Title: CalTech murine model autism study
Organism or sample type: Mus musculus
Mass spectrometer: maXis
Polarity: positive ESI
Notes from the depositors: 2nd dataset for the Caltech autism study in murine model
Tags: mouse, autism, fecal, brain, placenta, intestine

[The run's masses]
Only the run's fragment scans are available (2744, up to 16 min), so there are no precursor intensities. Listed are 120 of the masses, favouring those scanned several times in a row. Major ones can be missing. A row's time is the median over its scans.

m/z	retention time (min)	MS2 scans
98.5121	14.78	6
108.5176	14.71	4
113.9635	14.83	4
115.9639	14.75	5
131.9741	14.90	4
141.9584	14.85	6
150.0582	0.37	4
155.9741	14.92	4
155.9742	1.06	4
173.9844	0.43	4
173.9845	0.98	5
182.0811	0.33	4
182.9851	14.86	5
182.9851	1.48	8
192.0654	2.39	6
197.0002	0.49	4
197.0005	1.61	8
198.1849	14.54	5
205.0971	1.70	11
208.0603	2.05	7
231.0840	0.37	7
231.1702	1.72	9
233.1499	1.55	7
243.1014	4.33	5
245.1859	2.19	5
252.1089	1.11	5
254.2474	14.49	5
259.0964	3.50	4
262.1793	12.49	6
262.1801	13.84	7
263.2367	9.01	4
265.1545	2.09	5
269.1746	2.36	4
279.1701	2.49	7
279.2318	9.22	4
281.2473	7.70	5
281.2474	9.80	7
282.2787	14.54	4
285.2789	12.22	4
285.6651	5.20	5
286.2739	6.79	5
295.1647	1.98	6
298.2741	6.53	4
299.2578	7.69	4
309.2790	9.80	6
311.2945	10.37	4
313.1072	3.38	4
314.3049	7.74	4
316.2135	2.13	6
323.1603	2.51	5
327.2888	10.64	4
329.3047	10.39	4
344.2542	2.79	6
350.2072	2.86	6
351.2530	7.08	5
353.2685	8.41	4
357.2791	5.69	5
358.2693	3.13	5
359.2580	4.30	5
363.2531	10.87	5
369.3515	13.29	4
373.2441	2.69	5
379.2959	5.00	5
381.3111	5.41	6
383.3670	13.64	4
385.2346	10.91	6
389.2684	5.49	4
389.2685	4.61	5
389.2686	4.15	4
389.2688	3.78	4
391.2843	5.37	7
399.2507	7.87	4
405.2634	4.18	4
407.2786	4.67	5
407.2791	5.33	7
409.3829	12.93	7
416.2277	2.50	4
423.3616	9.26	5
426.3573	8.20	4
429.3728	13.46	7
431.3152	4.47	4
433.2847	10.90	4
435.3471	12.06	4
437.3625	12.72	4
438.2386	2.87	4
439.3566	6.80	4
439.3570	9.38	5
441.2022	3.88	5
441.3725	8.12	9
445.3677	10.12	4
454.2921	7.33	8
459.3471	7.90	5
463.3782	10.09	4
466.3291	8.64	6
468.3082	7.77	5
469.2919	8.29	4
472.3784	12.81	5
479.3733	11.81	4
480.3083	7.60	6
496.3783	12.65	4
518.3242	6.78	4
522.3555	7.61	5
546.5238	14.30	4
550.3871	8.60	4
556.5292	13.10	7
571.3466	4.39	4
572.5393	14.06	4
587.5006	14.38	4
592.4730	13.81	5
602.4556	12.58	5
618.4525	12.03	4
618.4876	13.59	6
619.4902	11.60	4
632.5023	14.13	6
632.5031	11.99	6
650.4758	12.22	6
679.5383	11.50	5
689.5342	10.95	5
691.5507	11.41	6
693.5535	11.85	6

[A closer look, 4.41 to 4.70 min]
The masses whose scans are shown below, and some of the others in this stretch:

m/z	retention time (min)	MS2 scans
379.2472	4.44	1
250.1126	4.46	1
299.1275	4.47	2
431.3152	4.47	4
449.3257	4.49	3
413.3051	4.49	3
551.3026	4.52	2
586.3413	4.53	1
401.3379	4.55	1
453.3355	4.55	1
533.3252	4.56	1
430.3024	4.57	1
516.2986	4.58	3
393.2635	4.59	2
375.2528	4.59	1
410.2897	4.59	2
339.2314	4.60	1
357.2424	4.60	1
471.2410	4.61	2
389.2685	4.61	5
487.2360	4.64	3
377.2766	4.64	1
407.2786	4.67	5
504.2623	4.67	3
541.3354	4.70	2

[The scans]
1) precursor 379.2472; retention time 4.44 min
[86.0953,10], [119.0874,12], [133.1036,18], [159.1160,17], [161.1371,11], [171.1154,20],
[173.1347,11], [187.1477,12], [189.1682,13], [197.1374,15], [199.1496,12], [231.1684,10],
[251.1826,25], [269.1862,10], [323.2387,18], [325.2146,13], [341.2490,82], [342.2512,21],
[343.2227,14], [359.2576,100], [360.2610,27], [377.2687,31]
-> Ion formula C22H35O5+; adduct and structure open. Much of the strong signal is not assigned to this ion.

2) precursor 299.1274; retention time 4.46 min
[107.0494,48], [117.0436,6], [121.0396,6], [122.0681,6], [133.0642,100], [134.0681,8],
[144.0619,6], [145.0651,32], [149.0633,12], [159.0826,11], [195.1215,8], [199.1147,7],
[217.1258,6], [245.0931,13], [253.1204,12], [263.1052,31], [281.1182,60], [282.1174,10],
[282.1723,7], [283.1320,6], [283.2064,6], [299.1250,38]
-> [M+H]+ of C18H18O4; best candidate, uncertain: Enterolactone, O=C1OCC(Cc2cccc(O)c2)C1Cc1cccc(O)c1. This scan alone may not settle the call.
Peak formulas, by exact mass: 299.1250 C18H19O4+ (precursor); 145.0651 C10H9O+; 133.0642 C9H9O+; 107.0494 C7H7O+
Candidates for C18H18O4 [M+H]+, with the chance of each: 0.53 Enterolactone, O=C1OCC(Cc2cccc(O)c2)C1Cc1cccc(O)c1; 0.47 not listed

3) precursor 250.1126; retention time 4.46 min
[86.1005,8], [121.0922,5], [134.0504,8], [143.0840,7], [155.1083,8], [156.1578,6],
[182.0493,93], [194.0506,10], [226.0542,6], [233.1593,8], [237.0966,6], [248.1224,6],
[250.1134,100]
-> Losses from the precursor: C4H8 to 194.0506, C5H8 to 182.0493.

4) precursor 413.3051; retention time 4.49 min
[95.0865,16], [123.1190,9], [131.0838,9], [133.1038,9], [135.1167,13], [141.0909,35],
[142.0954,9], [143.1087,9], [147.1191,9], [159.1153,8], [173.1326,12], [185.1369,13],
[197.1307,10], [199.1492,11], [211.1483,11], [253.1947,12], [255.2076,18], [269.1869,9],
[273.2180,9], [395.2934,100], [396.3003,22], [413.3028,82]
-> Ion formula C27H41O3+; adduct and structure open.
Peak formulas, by exact mass: 413.3028 C27H41O3+ (precursor); 395.2934 C27H39O2+ loss of H2O; 253.1947 C19H25+; 211.1483 C16H19+; 173.1326 C13H17+; 141.0909 C8H13O2+; 135.1167 C10H15+
Candidates, with the chance of each: 0.13 Calcipotriol, C=C1C(=CC=C2CCCC3(C)C2CCC3C(C)C=CC(O)C2CC2)CC(O)CC1O as [M+H]+; 0.05 C=C1C(=CC=C2CCCC3(C)C2CCC3C(C)CCC(=O)C2CC2)CC(O)CC1O as [M+H]+; 0.03 23S,25-dihydroxy-24-oxocholecalciferol, C=C1CCC(O)CC1=CC=C1CCCC2(C)C1CCC2C(C)CC(O)C(=O)C(C)(C)O as [M+H-H2O]+; 0.79 not listed

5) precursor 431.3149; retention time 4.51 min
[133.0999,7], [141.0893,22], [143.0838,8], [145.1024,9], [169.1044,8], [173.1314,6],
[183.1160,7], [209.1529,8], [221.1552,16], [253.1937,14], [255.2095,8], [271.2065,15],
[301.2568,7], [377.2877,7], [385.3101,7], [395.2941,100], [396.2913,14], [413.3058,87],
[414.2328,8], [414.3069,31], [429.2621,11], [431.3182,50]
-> Ion formula C27H43O4+; adduct and structure open.
Peak formulas, by exact mass: 431.3182 C27H43O4+ (precursor); 413.3058 C27H41O3+ loss of H2O; 395.2941 C27H39O2+ loss of 2 H2O; 385.3101 C26H41O2+ loss of CH2O2; 255.2095 C19H27+; 209.1529 C13H21O2+; 183.1160 C14H15+; 173.1314 C13H17+

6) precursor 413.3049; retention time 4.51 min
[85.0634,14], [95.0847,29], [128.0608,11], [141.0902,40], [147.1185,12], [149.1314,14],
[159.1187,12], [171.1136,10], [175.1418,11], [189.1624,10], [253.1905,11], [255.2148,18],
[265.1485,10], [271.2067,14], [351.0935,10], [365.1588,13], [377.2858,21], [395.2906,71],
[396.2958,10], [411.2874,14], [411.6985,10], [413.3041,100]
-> Ion formula C27H41O3+; adduct and structure open.

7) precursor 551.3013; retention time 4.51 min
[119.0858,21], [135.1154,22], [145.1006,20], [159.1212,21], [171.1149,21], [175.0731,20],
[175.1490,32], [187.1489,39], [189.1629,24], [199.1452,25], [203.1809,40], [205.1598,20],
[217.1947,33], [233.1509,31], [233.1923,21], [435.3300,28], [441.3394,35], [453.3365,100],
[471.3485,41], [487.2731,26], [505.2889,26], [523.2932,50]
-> Tentative composition C30H47O7S+. This scan alone may not settle the call.

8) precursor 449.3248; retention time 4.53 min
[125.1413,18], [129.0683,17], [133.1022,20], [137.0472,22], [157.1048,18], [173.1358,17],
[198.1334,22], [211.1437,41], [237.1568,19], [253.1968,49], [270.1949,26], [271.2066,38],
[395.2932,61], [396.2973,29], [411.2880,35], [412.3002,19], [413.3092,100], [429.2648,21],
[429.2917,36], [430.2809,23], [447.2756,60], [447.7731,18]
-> Tentative composition C27H45O5+. This scan alone may not settle the call. Much of the strong signal is not assigned to this ion.

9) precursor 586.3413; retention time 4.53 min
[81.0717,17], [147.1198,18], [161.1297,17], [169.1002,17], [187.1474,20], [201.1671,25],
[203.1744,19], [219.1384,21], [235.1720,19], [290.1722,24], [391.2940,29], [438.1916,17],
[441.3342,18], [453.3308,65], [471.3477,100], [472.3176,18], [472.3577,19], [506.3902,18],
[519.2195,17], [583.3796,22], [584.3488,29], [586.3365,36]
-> Tentative composition C30H52NO8S+. This scan alone may not settle the call.

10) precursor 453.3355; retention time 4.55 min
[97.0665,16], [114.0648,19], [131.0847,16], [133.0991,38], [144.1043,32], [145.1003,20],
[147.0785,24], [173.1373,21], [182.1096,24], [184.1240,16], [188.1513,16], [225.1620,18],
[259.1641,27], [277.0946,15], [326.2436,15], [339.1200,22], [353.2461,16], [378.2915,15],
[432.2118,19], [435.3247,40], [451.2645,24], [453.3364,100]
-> Tentative composition C30H45O3+.

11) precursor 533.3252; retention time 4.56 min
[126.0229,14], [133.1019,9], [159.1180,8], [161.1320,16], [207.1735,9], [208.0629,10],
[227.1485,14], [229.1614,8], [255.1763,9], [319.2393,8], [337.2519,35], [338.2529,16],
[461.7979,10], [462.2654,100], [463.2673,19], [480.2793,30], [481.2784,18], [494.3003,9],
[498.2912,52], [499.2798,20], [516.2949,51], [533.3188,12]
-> [M+NH4]+ of C26H45NO7S; a weak lead is Taurocholic acid, CC(CCC(=O)NCCS(=O)(=O)O)C1CCC2C3C(O)CC4CC(O)CCC4(C)C3CC(O)C12C or something close to it.

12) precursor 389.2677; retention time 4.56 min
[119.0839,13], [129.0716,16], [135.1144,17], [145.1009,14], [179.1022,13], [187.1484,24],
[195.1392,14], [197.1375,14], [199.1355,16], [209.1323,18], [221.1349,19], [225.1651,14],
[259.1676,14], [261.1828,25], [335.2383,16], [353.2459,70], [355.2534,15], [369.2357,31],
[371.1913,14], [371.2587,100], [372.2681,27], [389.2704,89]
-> Tentative composition C24H37O4+.

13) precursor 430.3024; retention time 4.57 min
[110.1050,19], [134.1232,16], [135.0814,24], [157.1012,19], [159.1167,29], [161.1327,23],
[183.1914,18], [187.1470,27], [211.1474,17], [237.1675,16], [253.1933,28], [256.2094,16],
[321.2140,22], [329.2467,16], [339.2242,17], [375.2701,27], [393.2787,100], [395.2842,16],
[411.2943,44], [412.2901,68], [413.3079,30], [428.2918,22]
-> By mass alone: 161.1327 C12H17+, 159.1167 C12H15+, 157.1012 C12H13+.

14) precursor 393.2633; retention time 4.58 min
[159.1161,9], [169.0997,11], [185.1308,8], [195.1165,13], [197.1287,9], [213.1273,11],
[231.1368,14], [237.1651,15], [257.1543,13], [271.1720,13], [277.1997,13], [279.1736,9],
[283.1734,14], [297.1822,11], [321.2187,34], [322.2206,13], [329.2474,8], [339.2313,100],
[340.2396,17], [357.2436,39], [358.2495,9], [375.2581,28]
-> [M+H]+ of C23H36O5; a weak lead is CC(CC(=O)O)C1CCC2C3C(=O)CC4CC(O)CCC4(C)C3CC(O)C12C or something close to it.

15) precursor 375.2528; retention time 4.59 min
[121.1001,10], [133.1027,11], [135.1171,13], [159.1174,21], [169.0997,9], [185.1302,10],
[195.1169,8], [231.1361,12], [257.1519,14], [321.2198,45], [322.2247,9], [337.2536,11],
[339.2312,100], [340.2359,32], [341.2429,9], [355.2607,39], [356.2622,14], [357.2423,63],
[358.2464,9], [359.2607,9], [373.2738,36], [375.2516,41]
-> Comes out with scan 14, and the two masses fit one molecule, C23H36O5, as [M+H]+ there and [M+H-H2O]+ here. The ion is then C23H35O4+.

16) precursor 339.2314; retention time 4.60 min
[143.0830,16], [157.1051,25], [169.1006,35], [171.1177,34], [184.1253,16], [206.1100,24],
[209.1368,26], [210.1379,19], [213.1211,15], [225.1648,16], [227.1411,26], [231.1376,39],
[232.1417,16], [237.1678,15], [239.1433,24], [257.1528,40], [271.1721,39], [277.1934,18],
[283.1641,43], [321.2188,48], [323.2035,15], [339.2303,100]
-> Tentative composition C23H31O2+.

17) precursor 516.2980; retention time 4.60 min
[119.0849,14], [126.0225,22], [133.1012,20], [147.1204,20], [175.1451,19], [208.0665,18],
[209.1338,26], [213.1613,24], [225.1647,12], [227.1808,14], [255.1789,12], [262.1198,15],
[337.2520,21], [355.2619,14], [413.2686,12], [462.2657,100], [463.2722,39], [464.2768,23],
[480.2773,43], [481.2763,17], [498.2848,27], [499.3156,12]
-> Appears at about the same time as scan 11, and together they fit one molecule, C26H45NO7S, as [M+NH4]+ there and [M+H]+ here. That would make the ion C26H46NO7S+.
Peak formulas, by exact mass: 480.2773 C26H42NO5S+ loss of 2 H2O; 463.2722 C23H43O7S+ loss of C3H3N; 462.2657 C26H40NO4S+ loss of 3 H2O; 413.2686 C26H37O4+; 355.2619 C24H35O2+; 337.2520 C24H33O+; 262.1198 C15H18O4+•; 147.1204 C8H19S+; 133.1012 C10H13+; 126.0225 C2H8NO3S+; 119.0849 C9H11+
Candidates for C26H45NO7S [M+H]+, with the chance of each: 0.07 CC(CCC(=O)NCCS(=O)(=O)O)C1CCC2C3(O)CCC4CC(O)CCC4(C)C3CC(O)C12C; 0.05 taurohyocholic acid, CC(CCC(=O)NCCS(=O)(=O)O)C1CCC2C3C(O)C(O)C4CC(O)CCC4(C)C3CCC12C; 0.88 not listed

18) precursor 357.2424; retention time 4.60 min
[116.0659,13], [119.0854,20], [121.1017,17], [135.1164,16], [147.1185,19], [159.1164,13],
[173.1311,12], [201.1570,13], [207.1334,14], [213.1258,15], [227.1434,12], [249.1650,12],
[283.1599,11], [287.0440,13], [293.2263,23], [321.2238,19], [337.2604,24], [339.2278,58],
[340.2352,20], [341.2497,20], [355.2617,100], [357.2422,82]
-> Elutes with scan 14, and together they fit one molecule, C23H36O5, as [M+H]+ there and [M+H-2H2O]+ here. The ion is then C23H33O3+.

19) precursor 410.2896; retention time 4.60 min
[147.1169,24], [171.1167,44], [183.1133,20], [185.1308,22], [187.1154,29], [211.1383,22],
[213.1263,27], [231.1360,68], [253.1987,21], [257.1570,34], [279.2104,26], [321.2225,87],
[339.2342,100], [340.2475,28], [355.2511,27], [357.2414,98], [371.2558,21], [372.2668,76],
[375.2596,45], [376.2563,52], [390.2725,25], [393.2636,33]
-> Elutes with scan 14, and the two masses fit one molecule, C23H36O5, as [M+H]+ there and [M+NH4]+ here. That would make the ion C23H40NO5+.

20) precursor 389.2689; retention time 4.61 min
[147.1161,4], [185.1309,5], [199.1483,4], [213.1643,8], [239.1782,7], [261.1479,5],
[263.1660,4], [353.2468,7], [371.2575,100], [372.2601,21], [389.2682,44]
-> Ion C24H37O4+, likely [M+H]+ of C24H36O4; structure open.
Peak formulas, by exact mass: 389.2682 C24H37O4+ (precursor); 371.2575 C24H35O3+ loss of H2O; 353.2468 C24H33O2+ loss of 2 H2O; 261.1479 C16H21O3+; 239.1782 C18H23+; 213.1643 C16H21+; 199.1483 C15H19+; 147.1161 C11H15+
Candidates for C24H36O4 [M+H]+, with the chance of each: 0.25 3,12-Diketocholanic acid, CC(CCC(=O)O)C1CCC2C3CCC4CC(=O)CCC4(C)C3CC(=O)C12C; 0.04 7,12-Dioxo-5beta-cholan-24-oic acid, CC(CCC(=O)O)C1CCC2C3C(=O)CC4CCCCC4(C)C3CC(=O)C12C; 0.71 not listed

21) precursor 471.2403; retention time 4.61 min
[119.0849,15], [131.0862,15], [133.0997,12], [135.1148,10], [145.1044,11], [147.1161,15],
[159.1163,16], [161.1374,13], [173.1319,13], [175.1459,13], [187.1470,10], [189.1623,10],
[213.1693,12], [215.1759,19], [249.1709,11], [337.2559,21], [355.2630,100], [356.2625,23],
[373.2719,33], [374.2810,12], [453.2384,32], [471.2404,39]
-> Tentative composition C24H39O7S+.

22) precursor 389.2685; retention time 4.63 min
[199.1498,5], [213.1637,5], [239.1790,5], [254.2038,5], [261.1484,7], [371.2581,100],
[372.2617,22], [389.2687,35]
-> Ion formula C24H37O4+; adduct and structure open. Likely class: Steroids and steroid derivatives. Possibly formed in the source.
Peak formulas, by exact mass: 389.2687 C24H37O4+ (precursor); 371.2581 C24H35O3+ loss of H2O; 261.1484 C16H21O3+; 239.1790 C18H23+; 213.1637 C16H21+

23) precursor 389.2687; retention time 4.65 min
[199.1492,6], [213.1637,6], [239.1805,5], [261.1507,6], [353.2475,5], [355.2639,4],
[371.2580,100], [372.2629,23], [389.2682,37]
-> Ion formula C24H37O4+; adduct and structure open. Possibly formed in the source.
Peak formulas, by exact mass: 389.2682 C24H37O4+ (precursor); 371.2580 C24H35O3+ loss of H2O; 353.2475 C24H33O2+ loss of 2 H2O; 213.1637 C16H21+

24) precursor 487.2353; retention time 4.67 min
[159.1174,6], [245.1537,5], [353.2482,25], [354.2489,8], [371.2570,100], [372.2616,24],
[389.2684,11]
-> Tentative composition C24H39O8S+. This scan alone may not settle the call. Much of the strong signal is not assigned to this ion.

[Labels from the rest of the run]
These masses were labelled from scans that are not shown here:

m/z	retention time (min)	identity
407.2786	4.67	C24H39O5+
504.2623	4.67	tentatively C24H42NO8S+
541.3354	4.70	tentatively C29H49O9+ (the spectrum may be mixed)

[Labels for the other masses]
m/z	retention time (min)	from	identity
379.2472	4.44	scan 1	probably C22H35O5+ (the spectrum may be mixed)
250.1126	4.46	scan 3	unassigned
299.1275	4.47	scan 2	tentatively Enterolactone, C18H18O4 [M+H]+
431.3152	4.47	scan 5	C27H43O4+
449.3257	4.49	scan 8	tentatively C27H45O5+ (the spectrum may be mixed)
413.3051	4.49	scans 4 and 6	C27H41O3+
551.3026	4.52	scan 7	tentatively C30H47O7S+
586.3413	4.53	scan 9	tentatively C30H52NO8S+
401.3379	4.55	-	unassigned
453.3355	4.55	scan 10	tentatively C30H45O3+
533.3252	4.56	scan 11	tentatively Taurocholic acid or an isomer, C26H45NO7S [M+NH4]+
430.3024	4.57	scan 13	unassigned
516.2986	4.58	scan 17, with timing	probably [M+H]+ of the molecule that gives 533.3252 (tentatively Taurocholic acid or an isomer)
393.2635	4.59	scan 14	tentatively CC(CC(=O)O)C1CCC2C3C(=O)CC4CC(O)CCC4(C)C3CC(O)C12C or an isomer, C23H36O5 [M+H]+
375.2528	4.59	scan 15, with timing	probably [M+H-H2O]+ of the molecule that gives 393.2635 (C23H36O5)
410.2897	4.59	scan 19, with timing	probably [M+NH4]+ of the molecule that gives 393.2635 (C23H36O5)
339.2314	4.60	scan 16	tentatively C23H31O2+
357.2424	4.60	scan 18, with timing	probably [M+H-2H2O]+ of the molecule that gives 393.2635 (C23H36O5)
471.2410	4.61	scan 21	tentatively C24H39O7S+
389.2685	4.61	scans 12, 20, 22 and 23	probably C24H36O4 [M+H]+
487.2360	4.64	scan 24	tentatively C24H39O8S+ (the spectrum may be mixed)
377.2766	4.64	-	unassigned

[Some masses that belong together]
- At 4.56 min, 2 masses probably come from one molecule, tentatively Taurocholic acid or an isomer (C26H45NO7S): 533.3252 [M+NH4]+ and 516.2986 [M+H]+.
- At 4.59 min, 4 masses probably come from one molecule, tentatively CC(CC(=O)O)C1CCC2C3C(=O)CC4CC(O)CCC4(C)C3CC(O)C12C or an isomer (C23H36O5): 393.2635 [M+H]+, 410.2897 [M+NH4]+, 375.2528 [M+H-H2O]+ and 357.2424 [M+H-2H2O]+.